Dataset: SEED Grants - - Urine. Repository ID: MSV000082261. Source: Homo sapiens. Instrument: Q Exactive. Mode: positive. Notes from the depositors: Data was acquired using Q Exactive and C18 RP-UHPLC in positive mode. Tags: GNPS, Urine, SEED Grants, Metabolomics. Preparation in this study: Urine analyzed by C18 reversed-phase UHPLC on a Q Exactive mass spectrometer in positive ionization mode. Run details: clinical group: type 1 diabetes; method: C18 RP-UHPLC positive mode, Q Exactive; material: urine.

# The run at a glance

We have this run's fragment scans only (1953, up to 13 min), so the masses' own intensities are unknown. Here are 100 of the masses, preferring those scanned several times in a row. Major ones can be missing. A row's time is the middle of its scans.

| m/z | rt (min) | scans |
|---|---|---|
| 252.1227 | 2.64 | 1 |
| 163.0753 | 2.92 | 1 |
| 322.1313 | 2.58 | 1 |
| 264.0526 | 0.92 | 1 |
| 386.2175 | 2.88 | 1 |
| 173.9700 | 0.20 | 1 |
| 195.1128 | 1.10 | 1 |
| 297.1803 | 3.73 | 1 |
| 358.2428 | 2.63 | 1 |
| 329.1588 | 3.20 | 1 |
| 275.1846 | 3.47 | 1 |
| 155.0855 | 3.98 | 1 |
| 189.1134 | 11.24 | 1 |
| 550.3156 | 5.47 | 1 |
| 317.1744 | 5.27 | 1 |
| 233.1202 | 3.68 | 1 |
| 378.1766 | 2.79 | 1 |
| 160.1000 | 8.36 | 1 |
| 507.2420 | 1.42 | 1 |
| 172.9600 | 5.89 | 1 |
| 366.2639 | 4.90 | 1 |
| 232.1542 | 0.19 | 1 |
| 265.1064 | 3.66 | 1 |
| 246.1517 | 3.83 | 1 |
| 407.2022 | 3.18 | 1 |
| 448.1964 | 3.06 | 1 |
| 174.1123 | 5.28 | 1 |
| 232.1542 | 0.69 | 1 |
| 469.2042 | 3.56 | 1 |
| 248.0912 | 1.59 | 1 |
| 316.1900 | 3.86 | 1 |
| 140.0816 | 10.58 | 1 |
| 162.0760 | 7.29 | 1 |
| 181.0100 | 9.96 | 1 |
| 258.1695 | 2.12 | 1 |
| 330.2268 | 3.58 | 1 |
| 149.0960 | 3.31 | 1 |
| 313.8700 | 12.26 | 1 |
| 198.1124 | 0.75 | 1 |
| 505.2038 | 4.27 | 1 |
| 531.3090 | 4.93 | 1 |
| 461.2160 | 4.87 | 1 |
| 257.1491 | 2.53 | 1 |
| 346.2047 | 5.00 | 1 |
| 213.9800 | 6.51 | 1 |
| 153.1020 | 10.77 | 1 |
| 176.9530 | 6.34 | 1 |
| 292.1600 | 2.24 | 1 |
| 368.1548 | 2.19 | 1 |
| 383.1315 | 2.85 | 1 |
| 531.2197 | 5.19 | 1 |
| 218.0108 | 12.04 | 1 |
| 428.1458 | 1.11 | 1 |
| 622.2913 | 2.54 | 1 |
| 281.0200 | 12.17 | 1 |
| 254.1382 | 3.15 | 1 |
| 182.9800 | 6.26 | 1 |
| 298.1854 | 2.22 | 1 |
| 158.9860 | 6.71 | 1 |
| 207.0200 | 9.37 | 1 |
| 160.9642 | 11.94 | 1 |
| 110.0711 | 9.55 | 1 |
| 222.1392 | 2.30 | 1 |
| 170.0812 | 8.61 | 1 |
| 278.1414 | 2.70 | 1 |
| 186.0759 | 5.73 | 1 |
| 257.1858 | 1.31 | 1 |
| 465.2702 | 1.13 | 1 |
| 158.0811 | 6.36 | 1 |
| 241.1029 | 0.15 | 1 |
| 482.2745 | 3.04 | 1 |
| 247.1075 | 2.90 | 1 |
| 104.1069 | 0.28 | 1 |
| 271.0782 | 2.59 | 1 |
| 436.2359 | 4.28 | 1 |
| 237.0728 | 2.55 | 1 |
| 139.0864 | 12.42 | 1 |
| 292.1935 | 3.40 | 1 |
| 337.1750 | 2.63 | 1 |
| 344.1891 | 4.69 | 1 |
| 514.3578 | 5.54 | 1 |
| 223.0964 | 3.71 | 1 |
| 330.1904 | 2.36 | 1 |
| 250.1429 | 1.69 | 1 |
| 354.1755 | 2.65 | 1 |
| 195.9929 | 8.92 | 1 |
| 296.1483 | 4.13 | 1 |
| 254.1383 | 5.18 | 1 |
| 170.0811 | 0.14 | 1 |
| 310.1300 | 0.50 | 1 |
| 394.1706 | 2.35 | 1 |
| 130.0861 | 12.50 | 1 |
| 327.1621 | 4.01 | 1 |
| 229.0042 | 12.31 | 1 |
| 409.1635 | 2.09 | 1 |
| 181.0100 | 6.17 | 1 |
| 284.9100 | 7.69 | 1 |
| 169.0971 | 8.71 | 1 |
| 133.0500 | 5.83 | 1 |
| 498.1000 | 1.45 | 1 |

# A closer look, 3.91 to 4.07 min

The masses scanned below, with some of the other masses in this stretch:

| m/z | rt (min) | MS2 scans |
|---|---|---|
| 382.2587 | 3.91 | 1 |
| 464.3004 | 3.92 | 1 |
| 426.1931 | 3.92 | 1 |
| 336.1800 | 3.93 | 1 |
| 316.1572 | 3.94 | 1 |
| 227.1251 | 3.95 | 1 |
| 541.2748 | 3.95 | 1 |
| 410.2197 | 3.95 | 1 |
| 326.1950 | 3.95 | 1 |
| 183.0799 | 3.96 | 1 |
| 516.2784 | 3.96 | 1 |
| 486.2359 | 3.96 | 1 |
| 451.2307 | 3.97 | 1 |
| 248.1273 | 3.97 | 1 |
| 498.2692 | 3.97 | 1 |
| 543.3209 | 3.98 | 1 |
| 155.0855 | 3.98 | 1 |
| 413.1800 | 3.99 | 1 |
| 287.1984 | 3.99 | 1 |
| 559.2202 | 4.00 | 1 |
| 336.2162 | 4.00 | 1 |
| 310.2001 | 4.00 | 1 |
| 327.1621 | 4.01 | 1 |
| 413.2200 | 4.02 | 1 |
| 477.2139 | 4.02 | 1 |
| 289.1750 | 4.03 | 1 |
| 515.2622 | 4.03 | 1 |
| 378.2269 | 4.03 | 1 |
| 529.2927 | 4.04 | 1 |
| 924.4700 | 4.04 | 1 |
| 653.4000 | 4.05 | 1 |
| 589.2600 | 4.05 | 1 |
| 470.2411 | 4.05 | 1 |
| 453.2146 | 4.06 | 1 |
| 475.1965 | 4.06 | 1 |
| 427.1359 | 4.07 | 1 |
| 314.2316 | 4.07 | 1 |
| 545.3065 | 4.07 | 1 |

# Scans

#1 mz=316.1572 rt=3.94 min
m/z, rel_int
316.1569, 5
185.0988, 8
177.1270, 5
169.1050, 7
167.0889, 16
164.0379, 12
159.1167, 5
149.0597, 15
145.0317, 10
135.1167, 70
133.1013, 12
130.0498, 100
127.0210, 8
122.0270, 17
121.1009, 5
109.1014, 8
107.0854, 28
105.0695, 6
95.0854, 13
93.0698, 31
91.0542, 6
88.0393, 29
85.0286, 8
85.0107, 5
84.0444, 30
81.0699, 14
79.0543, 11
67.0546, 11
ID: Best ion formula, uncertain: C15H26NO4S+. The call may need more than this one scan. (p = 0.57).
Annotated peaks: 67.0546 C5H7+ | 79.0543 C6H7+ | 81.0699 C6H9+ | 84.0444 C4H6NO+ | 85.0107 C4H5S+ | 85.0286 C4H5O2+ | 88.0393 C3H6NO2+ | 91.0542 C7H7+ | 93.0698 C7H9+ | 95.0854 C7H11+ | 105.0695 C8H9+ | 107.0854 C8H11+ | 109.1014 C8H13+ | 121.1009 C9H13+ | 122.0270 C3H8NO2S+ | 127.0210 C6H7OS+ | 130.0498 C5H8NO3+ | 133.1013 C10H13+ | 135.1167 C10H15+ | 145.0317 C6H9O2S+ | 149.0597 C9H9O2+ | 159.1167 C12H15+ | 164.0379 C5H10NO3S+ | 167.0889 C10H15S+ | 169.1050 C10H17S+ | 177.1270 C12H17O+ | 185.0988 C10H17OS+ | 316.1569 C15H26NO4S+ precursor

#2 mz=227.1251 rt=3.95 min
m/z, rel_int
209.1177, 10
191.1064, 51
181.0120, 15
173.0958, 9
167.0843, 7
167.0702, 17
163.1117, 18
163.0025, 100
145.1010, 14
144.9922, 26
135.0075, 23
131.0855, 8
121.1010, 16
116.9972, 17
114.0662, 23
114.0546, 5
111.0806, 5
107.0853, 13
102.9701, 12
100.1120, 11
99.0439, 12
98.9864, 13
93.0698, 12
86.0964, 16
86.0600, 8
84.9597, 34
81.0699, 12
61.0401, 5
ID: Fragments with one fitting formula: 114.0662 C4H8N3O+, 86.0964 C5H12N+. No formula scored well. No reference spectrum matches.

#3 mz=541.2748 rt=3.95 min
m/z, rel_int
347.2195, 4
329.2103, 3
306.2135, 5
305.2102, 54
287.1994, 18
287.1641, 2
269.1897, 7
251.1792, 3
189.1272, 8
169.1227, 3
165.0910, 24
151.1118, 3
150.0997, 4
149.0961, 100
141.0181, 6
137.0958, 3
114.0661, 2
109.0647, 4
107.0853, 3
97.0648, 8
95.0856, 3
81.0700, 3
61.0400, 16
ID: Fragments with one fitting formula: 149.0961 C10H13O+, 97.0648 C6H9O+. Candidate ion formulas, none certain: C26H41N2O10+, score 0.38. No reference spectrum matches.

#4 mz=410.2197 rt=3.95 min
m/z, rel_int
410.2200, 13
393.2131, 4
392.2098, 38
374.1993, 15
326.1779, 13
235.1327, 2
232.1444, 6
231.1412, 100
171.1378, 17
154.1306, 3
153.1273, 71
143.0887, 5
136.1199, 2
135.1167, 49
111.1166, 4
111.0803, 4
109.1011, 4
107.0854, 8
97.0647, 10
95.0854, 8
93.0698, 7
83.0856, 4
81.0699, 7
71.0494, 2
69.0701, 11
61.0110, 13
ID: Likely formula C18H35NO7S ([M+H]+, ion C18H36NO7S+). (p = 0.77).
Annotated peaks: 61.0110 C2H5S+ | 69.0701 C5H9+ | 81.0699 C6H9+ | 93.0698 C7H9+ | 95.0854 C7H11+ | 97.0647 C6H9O+ | 107.0854 C8H11+ | 109.1011 C8H13+ | 111.1166 C8H15+ | 135.1167 C10H15+ | 143.0887 C8H15S+ | 153.1273 C10H17O+ | 171.1378 C10H19O2+ | 231.1412 C12H23O2S+ | 326.1779 C17H28NO3S+ | 374.1993 C18H32NO5S+ | 392.2098 C18H34NO6S+ | 410.2200 C18H36NO7S+ precursor

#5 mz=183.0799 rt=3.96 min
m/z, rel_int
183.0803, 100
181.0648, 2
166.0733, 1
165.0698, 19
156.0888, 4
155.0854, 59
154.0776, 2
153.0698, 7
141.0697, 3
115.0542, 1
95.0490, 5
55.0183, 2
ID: Likely formula C13H10O ([M+H]+, ion C13H11O+). (p = 0.76).
Annotated peaks: 95.0490 C6H7O+ | 141.0697 C11H9+ | 153.0698 C12H9+ | 155.0854 C12H11+ | 165.0698 C13H9+ | 183.0803 C13H11O+ precursor

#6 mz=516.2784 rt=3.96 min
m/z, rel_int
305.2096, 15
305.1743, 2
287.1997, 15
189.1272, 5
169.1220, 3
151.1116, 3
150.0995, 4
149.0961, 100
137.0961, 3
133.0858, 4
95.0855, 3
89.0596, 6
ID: Candidate ion formulas, none certain: C25H42NO10+, score 0.67. The first would be C25H38O10 as [M+NH4]+. Under C25H42NO10+: fragment formulas: 305.2096 C19H29O3+, 287.1997 C19H27O2+, 189.1272 C13H17O+, 149.0961 C10H13O+, 89.0596 C4H9O2+. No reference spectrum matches.

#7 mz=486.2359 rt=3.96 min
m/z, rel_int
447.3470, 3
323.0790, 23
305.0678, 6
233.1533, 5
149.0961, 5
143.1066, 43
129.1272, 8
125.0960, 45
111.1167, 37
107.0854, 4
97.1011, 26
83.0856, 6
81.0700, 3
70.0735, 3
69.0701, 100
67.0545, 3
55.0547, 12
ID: Fragments with one fitting formula: 143.1066 C8H15O2+, 129.1272 C8H17O+, 125.0960 C8H13O+, 111.1167 C8H15+, 97.1011 C7H13+, 83.0856 C6H11+, 69.0701 C5H9+, 55.0547 C4H7+. No formula scored well. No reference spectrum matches.

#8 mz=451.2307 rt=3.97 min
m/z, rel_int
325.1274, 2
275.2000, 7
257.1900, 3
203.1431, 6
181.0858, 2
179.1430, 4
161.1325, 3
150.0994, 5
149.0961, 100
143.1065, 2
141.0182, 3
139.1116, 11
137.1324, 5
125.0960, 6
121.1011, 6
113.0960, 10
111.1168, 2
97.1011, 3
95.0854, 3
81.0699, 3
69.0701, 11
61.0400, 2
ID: Fragments with one fitting formula: 149.0961 C10H13O+, 139.1116 C9H15O+, 137.1324 C10H17+, 125.0960 C8H13O+, 121.1011 C9H13+, 113.0960 C7H13O+, 69.0701 C5H9+. Candidate ion formulas, none certain: C24H35O8+, score 0.39. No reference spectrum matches.

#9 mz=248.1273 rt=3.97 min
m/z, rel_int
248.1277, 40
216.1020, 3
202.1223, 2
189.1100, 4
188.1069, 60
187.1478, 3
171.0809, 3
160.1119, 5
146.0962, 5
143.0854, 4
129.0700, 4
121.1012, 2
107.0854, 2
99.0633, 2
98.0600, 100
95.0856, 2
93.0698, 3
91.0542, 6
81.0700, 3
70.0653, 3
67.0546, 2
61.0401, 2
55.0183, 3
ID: [M+H]+ of C14H17NO3; best candidate, uncertain: methyl 2-(6-oxopiperidin-2-yl)-2-phenylacetate, COC(=O)C(c1ccccc1)C1CCCC(=O)N1. (p = 0.65).
Candidates for C14H17NO3 [M+H]+, with the chance of each: methyl 2-(6-oxopiperidin-2-yl)-2-phenylacetate, COC(=O)C(c1ccccc1)C1CCCC(=O)N1 0.65 | COC(=O)C1(N)CCC(c2ccccc2)CC1=O 0.04 | other 0.31
Annotated peaks: 91.0542 C7H7+ | 98.0600 C5H8NO+ | 129.0700 C10H9+ | 143.0854 C11H11+ | 146.0962 C10H12N+ | 160.1119 C11H14N+ | 188.1069 C12H14NO+ | 248.1277 C14H18NO3+ precursor

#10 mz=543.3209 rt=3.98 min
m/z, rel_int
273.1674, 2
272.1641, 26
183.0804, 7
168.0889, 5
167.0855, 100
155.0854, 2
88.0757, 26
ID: Best ion formula, uncertain: C34H43N2O4+. (p = 0.69). Likely class: Benzene and substituted derivatives.
Annotated peaks: 88.0757 C4H10NO+ | 167.0855 C13H11+ | 183.0804 C13H11O+ | 272.1641 C17H22NO2+

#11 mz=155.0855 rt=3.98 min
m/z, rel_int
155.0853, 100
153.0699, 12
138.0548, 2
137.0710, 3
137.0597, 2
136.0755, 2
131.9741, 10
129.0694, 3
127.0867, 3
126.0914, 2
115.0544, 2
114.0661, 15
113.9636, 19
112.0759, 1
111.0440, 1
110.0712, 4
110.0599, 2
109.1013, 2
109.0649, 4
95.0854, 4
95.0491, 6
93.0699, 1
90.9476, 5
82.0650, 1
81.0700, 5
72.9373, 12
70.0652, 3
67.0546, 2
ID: Fragments with one fitting formula: 129.0694 C10H9+, 115.0544 C9H7+, 67.0546 C5H7+. No formula scored well. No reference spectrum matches.

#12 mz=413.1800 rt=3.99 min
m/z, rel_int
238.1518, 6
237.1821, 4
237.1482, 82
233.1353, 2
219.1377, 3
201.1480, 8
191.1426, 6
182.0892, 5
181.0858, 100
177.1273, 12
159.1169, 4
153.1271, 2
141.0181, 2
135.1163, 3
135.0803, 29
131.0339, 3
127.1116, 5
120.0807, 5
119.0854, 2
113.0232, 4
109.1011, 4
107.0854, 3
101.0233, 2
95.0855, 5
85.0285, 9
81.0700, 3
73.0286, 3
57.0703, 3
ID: Losses from the precursor: C6H8O6 to 237.1482. Fragments with one fitting formula: 135.0803 C9H11O+, 95.0855 C7H11+, 85.0285 C4H5O2+. No formula scored well. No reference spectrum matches.

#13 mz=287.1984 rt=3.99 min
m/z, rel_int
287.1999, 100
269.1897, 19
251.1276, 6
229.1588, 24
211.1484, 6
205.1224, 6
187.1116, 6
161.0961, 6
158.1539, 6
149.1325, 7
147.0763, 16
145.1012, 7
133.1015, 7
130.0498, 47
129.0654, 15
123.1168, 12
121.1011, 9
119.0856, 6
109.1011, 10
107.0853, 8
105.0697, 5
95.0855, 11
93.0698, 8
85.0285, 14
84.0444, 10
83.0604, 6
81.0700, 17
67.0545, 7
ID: Best ion formula, uncertain: C19H27O2+. (p = 0.81).
Annotated peaks: 67.0545 C5H7+ | 81.0700 C6H9+ | 85.0285 C4H5O2+ | 93.0698 C7H9+ | 95.0855 C7H11+ | 105.0697 C8H9+ | 107.0853 C8H11+ | 109.1011 C8H13+ | 119.0856 C9H11+ | 121.1011 C9H13+ | 123.1168 C9H15+ | 133.1015 C10H13+ | 145.1012 C11H13+ | 149.1325 C11H17+ | 161.0961 C11H13O+ | 187.1116 C13H15O+ | 205.1224 C13H17O2+ | 211.1484 C16H19+ | 229.1588 C16H21O+ | 269.1897 C19H25O+ | 287.1999 C19H27O2+ precursor

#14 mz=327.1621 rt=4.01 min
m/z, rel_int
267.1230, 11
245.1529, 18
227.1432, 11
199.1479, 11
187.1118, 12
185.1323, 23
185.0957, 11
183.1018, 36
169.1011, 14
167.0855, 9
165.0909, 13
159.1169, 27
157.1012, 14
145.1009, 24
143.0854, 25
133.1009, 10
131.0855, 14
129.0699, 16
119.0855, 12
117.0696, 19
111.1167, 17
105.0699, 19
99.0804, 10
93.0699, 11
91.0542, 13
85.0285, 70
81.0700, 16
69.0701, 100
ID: Candidate ion formulas, none certain: C17H27O4S+, score 0.86. The first would be C17H26O4S as [M+H]+. Under C17H27O4S+: fragments: 245.1529 C16H21O2+, 227.1432 C16H19O+, 199.1479 C15H19+, 187.1118 C13H15O+, 185.1323 C14H17+, 183.1018 C10H15O3+, 169.1011 C13H13+, 167.0855 C13H11+, 165.0909 C10H13O2+, 159.1169 C12H15+, 157.1012 C12H13+, 145.1009 C11H13+, 143.0854 C11H11+, 133.1009 C10H13+, 131.0855 C10H11+, 129.0699 C10H9+, 119.0855 C9H11+, 117.0696 C9H9+, 111.1167 C8H15+, 105.0699 C8H9+, 99.0804 C6H11O+, 93.0699 C7H9+, 91.0542 C7H7+, 85.0285 C4H5O2+, 81.0700 C6H9+, 69.0701 C5H9+. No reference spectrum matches.

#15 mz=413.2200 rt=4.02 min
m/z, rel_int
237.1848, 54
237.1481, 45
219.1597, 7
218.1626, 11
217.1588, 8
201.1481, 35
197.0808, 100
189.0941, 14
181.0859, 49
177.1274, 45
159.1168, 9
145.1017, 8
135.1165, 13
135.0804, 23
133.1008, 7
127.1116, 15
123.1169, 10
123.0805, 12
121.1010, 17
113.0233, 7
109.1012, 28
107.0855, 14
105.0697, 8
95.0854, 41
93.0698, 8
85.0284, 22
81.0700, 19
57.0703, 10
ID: Fragments with one fitting formula: 159.1168 C12H15+, 145.1017 C11H13+, 135.1165 C10H15+, 135.0804 C9H11O+, 133.1008 C10H13+, 127.1116 C8H15O+, 123.1169 C9H15+, 123.0805 C8H11O+, 121.1010 C9H13+, 113.0233 C5H5O3+, 109.1012 C8H13+, 107.0855 C8H11+, 105.0697 C8H9+, 95.0854 C7H11+, 93.0698 C7H9+, 85.0284 C4H5O2+, 81.0700 C6H9+, 57.0703 C4H9+. No formula scored well. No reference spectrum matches.

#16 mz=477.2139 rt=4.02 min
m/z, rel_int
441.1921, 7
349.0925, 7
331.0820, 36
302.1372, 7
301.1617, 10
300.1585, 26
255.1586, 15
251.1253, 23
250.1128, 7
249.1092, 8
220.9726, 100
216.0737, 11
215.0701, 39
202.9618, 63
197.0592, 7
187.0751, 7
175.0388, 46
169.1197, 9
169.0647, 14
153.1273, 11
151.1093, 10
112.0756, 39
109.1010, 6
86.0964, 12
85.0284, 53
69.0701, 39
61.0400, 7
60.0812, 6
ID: Fragments with one fitting formula: 153.1273 C10H17O+, 112.0756 C6H10NO+, 109.1010 C8H13+, 86.0964 C5H12N+, 85.0284 C4H5O2+, 69.0701 C5H9+, 60.0812 C3H10N+. No formula scored well. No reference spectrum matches.

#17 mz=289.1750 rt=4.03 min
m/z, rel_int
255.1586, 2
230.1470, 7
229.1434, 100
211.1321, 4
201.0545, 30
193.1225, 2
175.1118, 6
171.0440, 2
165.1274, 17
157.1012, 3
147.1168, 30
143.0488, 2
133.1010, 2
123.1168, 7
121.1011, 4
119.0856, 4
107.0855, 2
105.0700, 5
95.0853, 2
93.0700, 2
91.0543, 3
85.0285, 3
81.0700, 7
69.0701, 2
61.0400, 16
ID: Fragments with one fitting formula: 147.1168 C11H15+, 123.1168 C9H15+, 81.0700 C6H9+. Candidate ion formulas, none certain: C13H25N2O5+, score 0.33. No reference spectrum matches.

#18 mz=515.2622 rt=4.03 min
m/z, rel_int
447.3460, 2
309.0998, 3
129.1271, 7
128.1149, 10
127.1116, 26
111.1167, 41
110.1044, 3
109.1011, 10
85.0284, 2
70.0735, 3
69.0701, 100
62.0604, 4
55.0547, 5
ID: Candidate ion formulas, none certain: C29H39O8+, score 0.59. Under C29H39O8+: fragment formulas: 129.1271 C8H17O+, 127.1116 C8H15O+, 111.1167 C8H15+, 109.1011 C8H13+, 69.0701 C5H9+, 55.0547 C4H7+. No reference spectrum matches.

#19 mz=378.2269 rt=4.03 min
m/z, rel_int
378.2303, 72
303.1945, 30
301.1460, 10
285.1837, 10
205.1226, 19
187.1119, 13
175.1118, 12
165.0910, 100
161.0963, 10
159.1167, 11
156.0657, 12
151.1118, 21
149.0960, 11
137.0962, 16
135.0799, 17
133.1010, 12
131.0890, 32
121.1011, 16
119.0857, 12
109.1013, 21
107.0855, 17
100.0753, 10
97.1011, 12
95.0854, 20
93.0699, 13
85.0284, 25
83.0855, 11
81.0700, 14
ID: Losses from the precursor: C2H5NO2 to 303.1945. Fragments with one fitting formula: 159.1167 C12H15+, 156.0657 C7H10NO3+, 151.1118 C10H15O+, 149.0960 C10H13O+, 137.0962 C9H13O+, 133.1010 C10H13+, 121.1011 C9H13+, 119.0857 C9H11+, 109.1013 C8H13+, 107.0855 C8H11+, 97.1011 C7H13+, 95.0854 C7H11+, 93.0699 C7H9+, 85.0284 C4H5O2+, 83.0855 C6H11+, 81.0700 C6H9+. No formula scored well. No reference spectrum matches.

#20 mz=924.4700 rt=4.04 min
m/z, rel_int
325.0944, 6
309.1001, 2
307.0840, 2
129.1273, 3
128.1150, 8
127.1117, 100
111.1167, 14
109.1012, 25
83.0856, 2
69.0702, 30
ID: Fragments with one fitting formula: 127.1117 C8H15O+, 111.1167 C8H15+, 109.1012 C8H13+, 69.0702 C5H9+. No formula scored well. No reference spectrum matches.

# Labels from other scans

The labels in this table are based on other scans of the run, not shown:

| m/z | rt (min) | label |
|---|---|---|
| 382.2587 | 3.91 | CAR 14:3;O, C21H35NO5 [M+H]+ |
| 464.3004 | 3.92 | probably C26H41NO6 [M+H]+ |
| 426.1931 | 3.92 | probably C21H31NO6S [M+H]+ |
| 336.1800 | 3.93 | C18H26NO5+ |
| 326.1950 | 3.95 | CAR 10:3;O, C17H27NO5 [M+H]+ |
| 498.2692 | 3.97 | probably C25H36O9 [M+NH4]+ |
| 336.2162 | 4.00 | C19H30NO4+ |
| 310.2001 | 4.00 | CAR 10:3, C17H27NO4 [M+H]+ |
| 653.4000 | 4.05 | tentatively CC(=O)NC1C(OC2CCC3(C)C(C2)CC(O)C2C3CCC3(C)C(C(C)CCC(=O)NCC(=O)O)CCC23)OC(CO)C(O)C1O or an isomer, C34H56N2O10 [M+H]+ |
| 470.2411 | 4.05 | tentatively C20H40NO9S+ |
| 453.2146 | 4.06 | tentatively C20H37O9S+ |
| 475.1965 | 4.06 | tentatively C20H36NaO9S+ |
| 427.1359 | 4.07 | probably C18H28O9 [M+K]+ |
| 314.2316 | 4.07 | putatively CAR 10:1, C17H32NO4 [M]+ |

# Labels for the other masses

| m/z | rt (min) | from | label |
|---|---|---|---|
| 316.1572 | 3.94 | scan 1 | tentatively C15H26NO4S+ |
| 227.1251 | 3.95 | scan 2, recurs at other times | unassigned (perhaps background, or a peak's tail) |
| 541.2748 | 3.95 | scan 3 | unassigned |
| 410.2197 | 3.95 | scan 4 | probably C18H35NO7S [M+H]+ |
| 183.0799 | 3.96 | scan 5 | probably C13H10O [M+H]+ |
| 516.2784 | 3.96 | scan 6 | unassigned |
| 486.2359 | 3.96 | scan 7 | unassigned |
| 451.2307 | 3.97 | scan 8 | unassigned |
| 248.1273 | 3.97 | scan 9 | tentatively methyl 2-(6-oxopiperidin-2-yl)-2-phenylacetate, C14H17NO3 [M+H]+ |
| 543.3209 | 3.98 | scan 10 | tentatively C34H43N2O4+ |
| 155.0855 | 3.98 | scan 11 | unassigned |
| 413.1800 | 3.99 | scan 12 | unassigned |
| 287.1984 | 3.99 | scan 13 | tentatively C19H27O2+ |
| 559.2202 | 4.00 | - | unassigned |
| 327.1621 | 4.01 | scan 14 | unassigned |
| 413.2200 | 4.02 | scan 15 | unassigned |
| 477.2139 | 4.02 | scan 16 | unassigned |
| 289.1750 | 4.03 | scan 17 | unassigned |
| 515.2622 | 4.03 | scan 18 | unassigned |
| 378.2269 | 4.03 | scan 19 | unassigned |
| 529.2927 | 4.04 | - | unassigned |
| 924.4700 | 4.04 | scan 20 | unassigned |
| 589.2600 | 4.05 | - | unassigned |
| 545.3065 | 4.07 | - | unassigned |